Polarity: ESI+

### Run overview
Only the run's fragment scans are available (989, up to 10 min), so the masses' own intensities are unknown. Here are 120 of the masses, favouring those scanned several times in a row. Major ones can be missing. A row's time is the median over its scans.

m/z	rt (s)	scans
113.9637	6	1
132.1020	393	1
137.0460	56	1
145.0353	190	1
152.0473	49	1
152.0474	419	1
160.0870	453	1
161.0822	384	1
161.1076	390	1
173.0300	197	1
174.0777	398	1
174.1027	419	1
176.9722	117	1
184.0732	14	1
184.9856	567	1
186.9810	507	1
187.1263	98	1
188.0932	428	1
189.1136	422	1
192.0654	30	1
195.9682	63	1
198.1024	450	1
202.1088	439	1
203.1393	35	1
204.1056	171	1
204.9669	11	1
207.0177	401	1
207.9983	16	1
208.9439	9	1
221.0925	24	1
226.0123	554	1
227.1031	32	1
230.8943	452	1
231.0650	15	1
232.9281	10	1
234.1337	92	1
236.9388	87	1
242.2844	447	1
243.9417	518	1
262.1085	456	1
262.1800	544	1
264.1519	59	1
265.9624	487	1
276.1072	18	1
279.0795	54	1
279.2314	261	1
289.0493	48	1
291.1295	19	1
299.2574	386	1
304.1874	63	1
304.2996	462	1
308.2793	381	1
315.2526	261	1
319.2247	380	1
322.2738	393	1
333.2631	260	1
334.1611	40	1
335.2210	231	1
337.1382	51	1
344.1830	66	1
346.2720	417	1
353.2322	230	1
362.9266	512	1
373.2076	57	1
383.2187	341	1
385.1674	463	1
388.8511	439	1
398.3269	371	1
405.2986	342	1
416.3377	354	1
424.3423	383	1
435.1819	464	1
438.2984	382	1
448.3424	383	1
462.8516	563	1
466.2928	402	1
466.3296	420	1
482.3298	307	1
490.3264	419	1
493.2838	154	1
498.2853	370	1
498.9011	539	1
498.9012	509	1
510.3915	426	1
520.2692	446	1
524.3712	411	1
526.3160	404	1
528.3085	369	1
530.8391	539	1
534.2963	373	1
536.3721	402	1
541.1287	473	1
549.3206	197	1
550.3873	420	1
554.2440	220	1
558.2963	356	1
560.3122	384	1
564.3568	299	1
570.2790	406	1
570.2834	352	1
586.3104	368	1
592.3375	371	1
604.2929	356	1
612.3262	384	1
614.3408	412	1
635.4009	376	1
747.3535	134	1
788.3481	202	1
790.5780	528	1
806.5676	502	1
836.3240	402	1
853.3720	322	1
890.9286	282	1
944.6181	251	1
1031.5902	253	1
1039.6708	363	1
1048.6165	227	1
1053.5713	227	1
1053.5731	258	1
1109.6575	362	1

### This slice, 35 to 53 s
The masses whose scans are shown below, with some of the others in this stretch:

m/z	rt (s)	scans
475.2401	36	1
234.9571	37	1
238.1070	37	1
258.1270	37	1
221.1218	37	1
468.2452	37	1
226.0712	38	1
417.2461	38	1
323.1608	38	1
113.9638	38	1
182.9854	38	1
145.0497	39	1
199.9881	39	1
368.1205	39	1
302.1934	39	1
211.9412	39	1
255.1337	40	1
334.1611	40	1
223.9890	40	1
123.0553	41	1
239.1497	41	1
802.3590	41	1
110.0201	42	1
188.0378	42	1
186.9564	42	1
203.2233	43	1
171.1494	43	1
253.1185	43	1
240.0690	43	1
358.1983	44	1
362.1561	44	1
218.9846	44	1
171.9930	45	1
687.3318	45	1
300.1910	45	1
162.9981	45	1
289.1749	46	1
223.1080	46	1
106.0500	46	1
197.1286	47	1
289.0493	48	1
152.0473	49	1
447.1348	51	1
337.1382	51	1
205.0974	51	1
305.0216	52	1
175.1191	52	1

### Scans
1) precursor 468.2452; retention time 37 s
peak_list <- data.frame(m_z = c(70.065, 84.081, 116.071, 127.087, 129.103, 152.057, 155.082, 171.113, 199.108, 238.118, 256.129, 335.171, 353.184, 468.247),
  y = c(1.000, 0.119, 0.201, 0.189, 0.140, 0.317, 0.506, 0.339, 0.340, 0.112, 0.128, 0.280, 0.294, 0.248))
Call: C21H34N5O7+; most likely C21H33N5O7 as [M+H]+. No structure assigned. Estimated probability 0.96.
Assigned peaks:
- 70.065 C4H8N+
- 84.081 C5H10N+
- 116.071 C5H10NO2+
- 127.087 C6H11N2O+
- 129.103 C6H13N2O+
- 152.057 C5H6N5O+
- 155.082 C7H11N2O2+
- 171.113 C8H15N2O2+
- 199.108 C9H15N2O3+
- 238.118 C11H16N3O3+
- 256.129 C11H18N3O4+
- 335.171 C16H23N4O4+
- 468.247 precursor
Chance of each structure for C21H33N5O7 [M+H]+:
- CC(O)C(NC(=O)C1CCCN1C(=O)CNC(=O)C1CCCN1)C(=O)N1CCCC1C(=O)O (in silico): 0.19
- not listed: 0.81

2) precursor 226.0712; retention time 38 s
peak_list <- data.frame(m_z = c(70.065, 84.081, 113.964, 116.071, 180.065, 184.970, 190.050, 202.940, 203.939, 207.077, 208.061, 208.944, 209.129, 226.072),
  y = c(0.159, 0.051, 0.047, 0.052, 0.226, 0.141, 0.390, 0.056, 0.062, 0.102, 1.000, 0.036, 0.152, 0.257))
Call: C10H12NO5+; most likely C10H11NO5 as [M+H]+. No structure assigned. Estimated probability 0.95.
Assigned peaks:
- 70.065 C4H8N+
- 180.065 C9H10NO3+ (CH2O2 lost)
- 190.050 C10H8NO3+ (2 H2O lost)
- 208.061 C10H10NO4+ (H2O lost)
- 226.072 precursor

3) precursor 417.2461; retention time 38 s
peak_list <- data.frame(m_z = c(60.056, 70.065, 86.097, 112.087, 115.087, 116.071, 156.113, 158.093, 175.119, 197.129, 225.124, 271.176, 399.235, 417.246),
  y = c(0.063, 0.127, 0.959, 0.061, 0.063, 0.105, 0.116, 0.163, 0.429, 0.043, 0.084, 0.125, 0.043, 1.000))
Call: C17H33N6O6+; most likely C17H32N6O6 as [M+H]+. No structure assigned. Estimated probability 0.99.
Assigned peaks:
- 70.065 C4H8N+
- 86.097 C5H12N+
- 112.087 C5H10N3+
- 115.087 C5H11N2O+
- 116.071 C5H10NO2+
- 156.113 C7H14N3O+
- 158.093 C6H12N3O2+
- 175.119 C6H15N4O2+
- 197.129 C10H17N2O2+
- 225.124 C11H17N2O3+
- 271.176 C12H23N4O3+
- 399.235 C17H31N6O5+ (H2O lost)
- 417.246 precursor

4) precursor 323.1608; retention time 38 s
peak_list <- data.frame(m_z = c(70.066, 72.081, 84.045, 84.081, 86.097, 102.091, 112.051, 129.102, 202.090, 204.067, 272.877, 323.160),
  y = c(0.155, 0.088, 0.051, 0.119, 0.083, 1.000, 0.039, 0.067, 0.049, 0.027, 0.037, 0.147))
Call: Tentative composition C16H23N2O5+. Estimated probability 0.90.
Assigned peaks:
- 70.066 C4H8N+
- 72.081 C4H10N+
- 84.045 C4H6NO+
- 84.081 C5H10N+
- 86.097 C5H12N+
- 102.091 C5H12NO+
- 129.102 C6H13N2O+
- 323.160 precursor

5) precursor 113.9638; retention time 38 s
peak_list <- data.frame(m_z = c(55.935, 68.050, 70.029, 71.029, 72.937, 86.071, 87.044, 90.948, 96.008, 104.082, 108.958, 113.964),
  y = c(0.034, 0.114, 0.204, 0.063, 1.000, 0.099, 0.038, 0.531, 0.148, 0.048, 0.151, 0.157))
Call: Probably not a sample metabolite as such: iron adduct ion, FeC2H4NO+. Estimated probability 0.97.

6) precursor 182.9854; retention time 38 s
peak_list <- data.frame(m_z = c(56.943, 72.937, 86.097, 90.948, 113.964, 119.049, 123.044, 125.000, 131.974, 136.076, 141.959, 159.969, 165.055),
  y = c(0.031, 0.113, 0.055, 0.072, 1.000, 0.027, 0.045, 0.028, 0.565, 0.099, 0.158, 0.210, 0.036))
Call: Likely inorganic or metal-containing ion. Estimated probability 0.80.

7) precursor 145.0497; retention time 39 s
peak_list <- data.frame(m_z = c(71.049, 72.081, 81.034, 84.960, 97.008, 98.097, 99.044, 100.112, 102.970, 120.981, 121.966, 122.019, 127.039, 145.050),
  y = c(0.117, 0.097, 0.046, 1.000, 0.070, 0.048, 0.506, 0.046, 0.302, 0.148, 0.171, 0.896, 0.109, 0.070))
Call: Tentative composition C6H9O4+. Much of the strong signal is not assigned to this ion.

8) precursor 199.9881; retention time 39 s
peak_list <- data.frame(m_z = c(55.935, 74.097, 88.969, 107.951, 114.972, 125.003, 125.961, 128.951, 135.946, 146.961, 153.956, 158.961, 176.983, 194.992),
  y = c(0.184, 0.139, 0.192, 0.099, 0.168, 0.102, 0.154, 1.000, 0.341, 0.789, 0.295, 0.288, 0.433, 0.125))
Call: Likely inorganic or metal-containing ion. Estimated probability 0.80.

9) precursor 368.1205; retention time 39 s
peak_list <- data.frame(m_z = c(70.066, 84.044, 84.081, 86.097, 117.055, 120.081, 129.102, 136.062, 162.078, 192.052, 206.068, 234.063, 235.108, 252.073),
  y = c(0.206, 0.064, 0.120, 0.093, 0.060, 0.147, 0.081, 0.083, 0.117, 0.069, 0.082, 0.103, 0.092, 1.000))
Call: C14H18N5O7+; most likely C14H17N5O7 as [M+H]+. No structure assigned. Estimated probability 0.96.
Assigned peaks:
- 70.066 C4H8N+
- 84.044 C4H6NO+
- 84.081 C5H10N+
- 86.097 C5H12N+
- 117.055 C5H9O3+
- 120.081 C8H10N+
- 129.102 C6H13N2O+
- 136.062 C5H6N5+
- 162.078 C7H8N5+
- 192.052 C7H6N5O2+
- 206.068 C8H8N5O2+
- 234.063 C9H8N5O3+
- 235.108 C12H15N2O3+
- 252.073 C9H10N5O4+
Chance of each structure for C14H17N5O7 [M+H]+:
- O=C(O)CC(Nc1ncnc2c1ncn2C1CC(O)C(CO)O1)C(=O)O (in silico): 0.22
- not listed: 0.78

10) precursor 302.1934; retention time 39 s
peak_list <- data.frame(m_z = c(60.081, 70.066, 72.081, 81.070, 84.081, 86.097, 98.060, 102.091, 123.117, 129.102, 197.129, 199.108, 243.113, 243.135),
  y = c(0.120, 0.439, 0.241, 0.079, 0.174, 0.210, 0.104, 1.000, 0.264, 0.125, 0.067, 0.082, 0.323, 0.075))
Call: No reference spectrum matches. Formula: undetermined. Fragments with one fitting formula: 123.117 C9H15+, 102.091 C5H12NO+, 98.060 C5H8NO+, 86.097 C5H12N+, 84.081 C5H10N+, 81.070 C6H9+, 72.081 C4H10N+, 70.066 C4H8N+, 60.081 C3H10N+. Possible markers: 86.097 (leucine or isoleucine immonium), 84.081 (lysine or pipecolate immonium), 70.066 (proline immonium).

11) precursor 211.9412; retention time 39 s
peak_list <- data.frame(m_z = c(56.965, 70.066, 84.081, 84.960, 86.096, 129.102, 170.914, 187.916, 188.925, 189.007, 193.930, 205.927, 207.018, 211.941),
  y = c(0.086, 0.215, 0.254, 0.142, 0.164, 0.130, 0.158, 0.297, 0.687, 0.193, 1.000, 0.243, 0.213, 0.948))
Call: Likely inorganic or metal-containing ion. Estimated probability 0.80.

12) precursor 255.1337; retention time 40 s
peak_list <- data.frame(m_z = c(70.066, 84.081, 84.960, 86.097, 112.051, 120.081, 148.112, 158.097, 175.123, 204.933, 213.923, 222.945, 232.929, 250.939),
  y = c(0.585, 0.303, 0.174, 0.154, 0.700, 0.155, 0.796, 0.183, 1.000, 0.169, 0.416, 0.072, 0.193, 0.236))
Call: Tentative composition C12H19N2O4+. Estimated probability 0.56.
Assigned peaks:
- 70.066 C4H8N+
- 84.081 C5H10N+
- 86.097 C5H12N+
- 120.081 C8H10N+
- 148.112 C10H14N+
- 158.097 C11H12N+
- 175.123 C11H15N2+ (CH4O4 lost)

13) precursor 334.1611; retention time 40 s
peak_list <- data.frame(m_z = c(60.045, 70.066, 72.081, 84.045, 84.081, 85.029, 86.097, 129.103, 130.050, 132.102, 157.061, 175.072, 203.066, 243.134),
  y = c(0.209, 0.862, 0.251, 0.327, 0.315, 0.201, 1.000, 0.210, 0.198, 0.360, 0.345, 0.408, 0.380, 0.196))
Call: C13H24N3O7+; most likely C13H23N3O7 as [M+H]+. No structure assigned. Estimated probability 0.98. Likely class: Polypeptides.
Assigned peaks:
- 60.045 C2H6NO+
- 70.066 C4H8N+
- 72.081 C4H10N+
- 84.045 C4H6NO+
- 84.081 C5H10N+
- 85.029 C4H5O2+
- 86.097 C5H12N+
- 129.103 C6H13N2O+
- 130.050 C5H8NO3+
- 132.102 C6H14NO2+
- 157.061 C6H9N2O3+
- 175.072 C6H11N2O4+
- 203.066 C7H11N2O5+
- 243.134 C11H19N2O4+ (C2H5NO3 lost)

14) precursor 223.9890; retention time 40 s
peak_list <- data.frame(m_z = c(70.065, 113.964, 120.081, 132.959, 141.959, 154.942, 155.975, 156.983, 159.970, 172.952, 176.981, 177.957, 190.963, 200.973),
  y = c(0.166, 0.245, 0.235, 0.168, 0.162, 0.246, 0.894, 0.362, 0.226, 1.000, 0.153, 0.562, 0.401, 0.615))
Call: Likely inorganic or metal-containing ion. Estimated probability 0.80.

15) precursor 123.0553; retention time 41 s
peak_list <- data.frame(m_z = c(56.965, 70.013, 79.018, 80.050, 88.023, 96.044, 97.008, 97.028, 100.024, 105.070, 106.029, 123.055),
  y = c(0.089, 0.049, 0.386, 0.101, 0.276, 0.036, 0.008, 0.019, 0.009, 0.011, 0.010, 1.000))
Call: C6H7N2O+; most likely C6H6N2O as [M+H]+. No structure assigned. Estimated probability 0.97. Likely class: Pyridines and derivatives.
Assigned peaks:
- 79.018 C5H3O+ (CH4N2 lost)
- 80.050 C5H6N+ (HNCO lost)
- 96.044 C5H6NO+ (HCN lost)
- 123.055 precursor
Chance of each structure for C6H6N2O [M+H]+:
- Nicotinamide, NC(=O)c1cccnc1: 0.42
- not listed: 0.58

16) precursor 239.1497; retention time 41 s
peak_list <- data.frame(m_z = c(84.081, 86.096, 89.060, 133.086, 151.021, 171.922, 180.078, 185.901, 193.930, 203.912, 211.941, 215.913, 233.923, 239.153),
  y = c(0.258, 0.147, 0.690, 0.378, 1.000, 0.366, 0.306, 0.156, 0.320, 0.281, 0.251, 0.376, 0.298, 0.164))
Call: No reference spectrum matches. Formula: undetermined. Fragments with one fitting formula: 133.086 C6H13O3+, 89.060 C4H9O2+, 86.096 C5H12N+, 84.081 C5H10N+. Possible markers: 133.086 (polyethylene glycol unit), 89.060 (polyethylene glycol unit), 84.081 (lysine or pipecolate immonium).

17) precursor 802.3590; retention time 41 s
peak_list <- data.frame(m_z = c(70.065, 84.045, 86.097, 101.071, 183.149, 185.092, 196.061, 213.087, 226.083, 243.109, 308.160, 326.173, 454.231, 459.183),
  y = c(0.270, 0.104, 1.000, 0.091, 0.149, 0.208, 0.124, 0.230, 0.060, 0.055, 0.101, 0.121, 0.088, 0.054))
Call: C32H52N9O15+; most likely C32H51N9O15 as [M+H]+. No structure assigned. Estimated probability 0.76.
Assigned peaks:
- 70.065 C4H8N+
- 84.045 C4H6NO+
- 86.097 C5H12N+
- 101.071 C4H9N2O+
- 183.149 C10H19N2O+
- 185.092 C8H13N2O3+
- 196.061 C9H10NO4+
- 213.087 C9H13N2O4+
- 226.083 C9H12N3O4+
- 308.160 C15H22N3O4+
Chance of each structure for C32H51N9O15 [M+H]+:
- CCC(C)C(NC(=O)C1CCCN1C(=O)C(N)CC(=O)O)C(=O)NC(CCC(N)=O)C(=O)NC(CC(N)=O)C(=O)NC(C(=O)NC(CC(=O)O)C(=O)O)C(C)O (in silico): 0.17
- not listed: 0.83

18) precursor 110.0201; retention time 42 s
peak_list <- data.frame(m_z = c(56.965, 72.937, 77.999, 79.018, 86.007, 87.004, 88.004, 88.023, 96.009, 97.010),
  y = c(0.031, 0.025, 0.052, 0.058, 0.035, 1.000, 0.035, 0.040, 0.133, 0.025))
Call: Likely inorganic or metal-containing ion. Estimated probability 0.92.

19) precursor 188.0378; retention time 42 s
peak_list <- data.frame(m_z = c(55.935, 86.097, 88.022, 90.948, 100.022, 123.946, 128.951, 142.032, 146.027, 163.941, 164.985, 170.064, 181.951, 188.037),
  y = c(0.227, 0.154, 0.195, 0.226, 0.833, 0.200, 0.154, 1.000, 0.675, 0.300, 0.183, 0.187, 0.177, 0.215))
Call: Composition C7H10NO3S+; not identified further. This ion alone may not settle the call. Estimated probability 0.98.
Assigned peaks:
- 88.022 C3H6NS+
- 100.022 C4H6NS+ (C3H4O3 lost)
- 142.032 C6H8NOS+ (CH2O2 lost)
- 146.027 C5H8NO2S+ (C2H2O lost)
- 188.037 precursor

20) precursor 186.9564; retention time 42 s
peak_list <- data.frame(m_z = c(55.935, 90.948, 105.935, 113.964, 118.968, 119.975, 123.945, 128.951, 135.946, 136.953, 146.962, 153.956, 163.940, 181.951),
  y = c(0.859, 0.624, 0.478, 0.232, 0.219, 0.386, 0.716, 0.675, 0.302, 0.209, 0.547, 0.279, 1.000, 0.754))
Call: Likely inorganic or metal-containing ion. Estimated probability 0.80.

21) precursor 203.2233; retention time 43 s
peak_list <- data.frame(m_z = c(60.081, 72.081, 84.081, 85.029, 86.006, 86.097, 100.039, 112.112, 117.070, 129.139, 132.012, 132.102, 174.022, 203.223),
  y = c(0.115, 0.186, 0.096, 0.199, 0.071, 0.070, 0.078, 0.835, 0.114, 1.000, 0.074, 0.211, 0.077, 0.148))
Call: [M+H]+ of C10H26N4: Spermine, NCCCNCCCCNCCCN.

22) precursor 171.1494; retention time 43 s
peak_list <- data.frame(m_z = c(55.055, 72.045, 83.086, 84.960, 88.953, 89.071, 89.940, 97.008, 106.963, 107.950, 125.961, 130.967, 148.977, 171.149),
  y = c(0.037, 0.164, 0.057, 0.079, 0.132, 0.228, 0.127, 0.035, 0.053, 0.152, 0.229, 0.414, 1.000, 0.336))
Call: Tentative composition C9H19N2O+. Much of the strong signal is not assigned to this ion.

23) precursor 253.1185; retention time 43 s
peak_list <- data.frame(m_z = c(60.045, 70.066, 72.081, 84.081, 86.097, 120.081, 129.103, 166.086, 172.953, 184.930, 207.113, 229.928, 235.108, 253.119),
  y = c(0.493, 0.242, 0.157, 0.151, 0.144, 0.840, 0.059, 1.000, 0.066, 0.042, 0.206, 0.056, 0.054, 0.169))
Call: Level 3: C12H16N2O4 | [M+H]+ | Ser-phe or isomer | C(O)C(N)C(=O)NC(Cc1ccccc1)C(=O)O.
Assigned peaks:
- 60.045 C2H6NO+
- 70.066 C4H8N+
- 72.081 C4H10N+
- 84.081 C5H10N+
- 86.097 C5H12N+
- 120.081 C8H10N+
- 129.103 C6H13N2O+
- 166.086 C9H12NO2+ (C3H5NO2 lost)
- 207.113 C11H15N2O2+ (CH2O2 lost)
- 235.108 C12H15N2O3+ (H2O lost)
- 253.119 precursor

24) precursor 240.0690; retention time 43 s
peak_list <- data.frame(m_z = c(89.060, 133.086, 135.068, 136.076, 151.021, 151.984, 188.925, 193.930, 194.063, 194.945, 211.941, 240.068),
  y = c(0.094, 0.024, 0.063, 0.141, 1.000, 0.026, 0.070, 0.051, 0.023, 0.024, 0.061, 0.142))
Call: C11H14NO3S+; most likely C11H13NO3S as [M+H]+. No structure assigned. Estimated probability 0.78.
Assigned peaks:
- 136.076 C8H10NO+
- 151.021 C8H7OS+ (C3H7NO2 lost)
- 240.068 precursor
Chance of each structure for C11H13NO3S [M+H]+:
- O=C(O)C1CSC(Cc2ccc(O)cc2)N1 (in silico): 0.17
- not listed: 0.83

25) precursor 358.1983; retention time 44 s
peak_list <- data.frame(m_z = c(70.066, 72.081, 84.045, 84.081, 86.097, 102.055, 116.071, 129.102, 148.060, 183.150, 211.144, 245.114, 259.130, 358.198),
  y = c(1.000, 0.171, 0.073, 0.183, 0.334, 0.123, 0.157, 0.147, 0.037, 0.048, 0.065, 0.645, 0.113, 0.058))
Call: [M+H]+ of C16H27N3O6; a weak lead is Ile-Pro-Glu, CCC(C)C(N)C(=O)N1CCCC1C(=O)NC(CCC(=O)O)C(=O)O or something close to it. Estimated probability 0.52.
Assigned peaks:
- 70.066 C4H8N+
- 72.081 C4H10N+
- 84.045 C4H6NO+
- 84.081 C5H10N+
- 86.097 C5H12N+
- 102.055 C4H8NO2+
- 116.071 C5H10NO2+
- 129.102 C6H13N2O+
- 183.150 C10H19N2O+
- 211.144 C11H19N2O2+
- 245.114 C10H17N2O5+
- 259.130 C11H19N2O5+ (C5H9NO lost)
- 358.198 precursor
Chance of each structure for C16H27N3O6 [M+H]+:
- Ile-Pro-Glu, CCC(C)C(N)C(=O)N1CCCC1C(=O)NC(CCC(=O)O)C(=O)O: 0.13
- Leu-Pro-Glu, CC(C)CC(N)C(=O)N1CCCC1C(=O)NC(CCC(=O)O)C(=O)O: 0.10
- not listed: 0.77

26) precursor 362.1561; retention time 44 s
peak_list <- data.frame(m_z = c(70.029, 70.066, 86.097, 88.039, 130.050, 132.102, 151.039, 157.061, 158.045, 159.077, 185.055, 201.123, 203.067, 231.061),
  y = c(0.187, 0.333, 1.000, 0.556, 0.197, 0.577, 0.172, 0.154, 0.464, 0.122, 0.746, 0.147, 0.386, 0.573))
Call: C14H24N3O8+; most likely C14H23N3O8 as [M+H]+. No structure assigned. Estimated probability 0.97.
Assigned peaks:
- 70.029 C3H4NO+
- 70.066 C4H8N+
- 86.097 C5H12N+
- 88.039 C3H6NO2+
- 130.050 C5H8NO3+
- 132.102 C6H14NO2+
- 151.039 C8H7O3+
- 157.061 C6H9N2O3+
- 158.045 C6H8NO4+
- 159.077 C6H11N2O3+
- 185.055 C7H9N2O4+
- 201.123 C9H17N2O3+
- 203.067 C7H11N2O5+
- 231.061 C8H11N2O6+
Chance of each structure for C14H23N3O8 [M+H]+:
- Asp-Asp-Ile, CCC(C)C(NC(=O)C(CC(=O)O)NC(=O)C(N)CC(=O)O)C(=O)O: 0.15
- Asp-Asp-Leu, CC(C)CC(NC(=O)C(CC(=O)O)NC(=O)C(N)CC(=O)O)C(=O)O: 0.14
- not listed: 0.71

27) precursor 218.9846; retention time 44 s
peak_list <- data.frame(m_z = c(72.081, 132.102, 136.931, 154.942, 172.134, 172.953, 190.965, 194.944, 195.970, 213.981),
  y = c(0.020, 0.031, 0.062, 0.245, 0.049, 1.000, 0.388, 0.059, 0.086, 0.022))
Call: Likely inorganic or metal-containing ion. Estimated probability 0.80.

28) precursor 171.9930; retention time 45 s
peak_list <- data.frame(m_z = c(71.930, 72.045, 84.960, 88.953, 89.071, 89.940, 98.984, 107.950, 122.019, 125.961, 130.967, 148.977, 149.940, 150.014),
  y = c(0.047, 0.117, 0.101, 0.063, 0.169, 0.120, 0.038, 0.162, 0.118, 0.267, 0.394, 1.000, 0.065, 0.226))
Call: Likely inorganic or metal-containing ion. Estimated probability 0.80.

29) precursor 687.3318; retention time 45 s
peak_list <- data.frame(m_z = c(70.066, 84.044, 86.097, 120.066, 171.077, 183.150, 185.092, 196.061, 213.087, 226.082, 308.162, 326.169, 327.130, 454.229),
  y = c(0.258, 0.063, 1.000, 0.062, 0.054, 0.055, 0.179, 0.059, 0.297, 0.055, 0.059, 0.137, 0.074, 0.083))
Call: C28H47N8O12+; most likely C28H46N8O12 as [M+H]+. No structure assigned. Estimated probability 0.94.
Assigned peaks:
- 70.066 C4H8N+
- 84.044 C4H6NO+
- 86.097 C5H12N+
- 120.066 C4H10NO3+
- 171.077 C7H11N2O3+
- 183.150 C10H19N2O+
- 185.092 C8H13N2O3+
- 196.061 C9H10NO4+
- 213.087 C9H13N2O4+
- 226.082 C9H12N3O4+
Chance of each structure for C28H46N8O12 [M+H]+:
- CCC(C)C(NC(=O)C1CCCN1C(=O)C(N)CC(=O)O)C(=O)NC(CCC(N)=O)C(=O)NC(CC(N)=O)C(=O)NC(C(=O)O)C(C)O (in silico): 0.16
- not listed: 0.84

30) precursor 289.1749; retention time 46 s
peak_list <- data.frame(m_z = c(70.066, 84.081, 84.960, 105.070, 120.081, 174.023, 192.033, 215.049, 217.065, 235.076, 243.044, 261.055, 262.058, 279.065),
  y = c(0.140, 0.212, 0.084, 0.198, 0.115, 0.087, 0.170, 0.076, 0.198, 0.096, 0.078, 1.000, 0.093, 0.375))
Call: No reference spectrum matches. Formula: undetermined. Fragments with one fitting formula: 120.081 C8H10N+, 105.070 C8H9+, 84.081 C5H10N+, 70.066 C4H8N+. Possible markers: 84.081 (lysine or pipecolate immonium).

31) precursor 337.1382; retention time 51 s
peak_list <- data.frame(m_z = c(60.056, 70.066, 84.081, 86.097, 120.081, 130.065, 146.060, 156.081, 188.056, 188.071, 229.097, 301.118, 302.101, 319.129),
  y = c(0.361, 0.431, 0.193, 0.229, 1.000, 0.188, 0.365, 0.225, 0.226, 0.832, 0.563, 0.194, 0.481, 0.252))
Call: C16H21N2O6+; most likely C16H20N2O6 as [M+H]+. No structure assigned. Estimated probability 0.90.
Assigned peaks:
- 70.066 C4H8N+
- 84.081 C5H10N+
- 86.097 C5H12N+
- 120.081 C8H10N+
- 130.065 C9H8N+
- 146.060 C9H8NO+
- 156.081 C11H10N+
- 188.056 C7H10NO5+
- 188.071 C11H10NO2+
- 229.097 C13H13N2O2+
- 301.118 C16H17N2O4+ (2 H2O lost)
- 319.129 C16H19N2O5+ (H2O lost)

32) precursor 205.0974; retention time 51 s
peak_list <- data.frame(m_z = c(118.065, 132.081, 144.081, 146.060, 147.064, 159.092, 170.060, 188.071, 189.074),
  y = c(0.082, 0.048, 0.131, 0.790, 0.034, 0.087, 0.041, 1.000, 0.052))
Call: Tryptophan, C11H12N2O2, [M+H]+, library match (level 2). SMILES NC(Cc1c[nH]c2ccccc12)C(=O)O Alternative with the same formula: O=C(O)CNCc1c[nH]c2ccccc12.
Assigned peaks:
- 118.065 C8H8N+ (C3H5NO2 lost)
- 132.081 C9H10N+ (C2H3NO2 lost)
- 144.081 C10H10N+ (CH3NO2 lost)
- 146.060 C9H8NO+ (C2H5NO lost)
- 159.092 C10H11N2+ (CH2O2 lost)
- 170.060 C11H8NO+ (H2O + NH3 lost)
- 188.071 C11H10NO2+ (NH3 lost)

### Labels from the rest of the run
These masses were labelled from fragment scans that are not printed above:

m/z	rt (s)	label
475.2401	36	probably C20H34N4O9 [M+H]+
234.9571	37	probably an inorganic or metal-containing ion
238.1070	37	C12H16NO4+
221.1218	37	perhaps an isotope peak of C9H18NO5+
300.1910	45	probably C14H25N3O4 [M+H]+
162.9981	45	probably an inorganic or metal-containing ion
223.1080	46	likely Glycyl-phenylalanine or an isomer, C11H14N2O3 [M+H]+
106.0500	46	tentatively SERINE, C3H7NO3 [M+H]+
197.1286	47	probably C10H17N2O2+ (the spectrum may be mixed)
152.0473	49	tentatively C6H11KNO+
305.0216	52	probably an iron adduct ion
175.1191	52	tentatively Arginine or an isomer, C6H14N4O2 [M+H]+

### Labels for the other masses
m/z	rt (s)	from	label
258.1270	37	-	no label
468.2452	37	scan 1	probably C21H33N5O7 [M+H]+
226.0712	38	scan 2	probably C10H11NO5 [M+H]+
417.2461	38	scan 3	probably C17H32N6O6 [M+H]+
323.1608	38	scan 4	tentatively C16H23N2O5+
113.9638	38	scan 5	probably an iron adduct ion
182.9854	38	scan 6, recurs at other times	probably an inorganic or metal-containing ion (perhaps background, or a peak's tail)
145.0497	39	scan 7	tentatively C6H9O4+ (the spectrum may be mixed)
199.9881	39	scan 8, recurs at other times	probably an inorganic or metal-containing ion (perhaps background, or a peak's tail)
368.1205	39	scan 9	probably C14H17N5O7 [M+H]+
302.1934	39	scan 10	no label
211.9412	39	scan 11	probably an inorganic or metal-containing ion
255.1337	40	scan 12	tentatively C12H19N2O4+
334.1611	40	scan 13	probably C13H23N3O7 [M+H]+
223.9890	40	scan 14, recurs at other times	probably an inorganic or metal-containing ion (perhaps background, or a peak's tail)
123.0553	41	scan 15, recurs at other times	probably C6H6N2O [M+H]+ (perhaps background, or a peak's tail)
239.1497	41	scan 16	no label
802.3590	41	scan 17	probably C32H51N9O15 [M+H]+
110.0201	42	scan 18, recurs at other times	probably an inorganic or metal-containing ion (perhaps background, or a peak's tail)
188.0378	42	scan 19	probably C7H10NO3S+
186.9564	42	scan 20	probably an inorganic or metal-containing ion
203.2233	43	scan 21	likely Spermine, C10H26N4 [M+H]+
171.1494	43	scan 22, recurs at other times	tentatively C9H19N2O+ (the spectrum may be mixed) (perhaps background, or a peak's tail)
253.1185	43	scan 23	tentatively Ser-phe or an isomer, C12H16N2O4 [M+H]+
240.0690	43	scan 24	probably C11H13NO3S [M+H]+
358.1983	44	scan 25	tentatively Ile-Pro-Glu or an isomer, C16H27N3O6 [M+H]+
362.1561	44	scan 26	probably C14H23N3O8 [M+H]+
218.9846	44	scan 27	probably an inorganic or metal-containing ion
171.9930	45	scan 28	probably an inorganic or metal-containing ion
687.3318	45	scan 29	probably C28H46N8O12 [M+H]+
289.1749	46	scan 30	no label
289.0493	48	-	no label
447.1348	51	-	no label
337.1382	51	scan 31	probably C16H20N2O6 [M+H]+
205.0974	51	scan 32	putatively Tryptophan or an isomer, C11H12N2O2 [M+H]+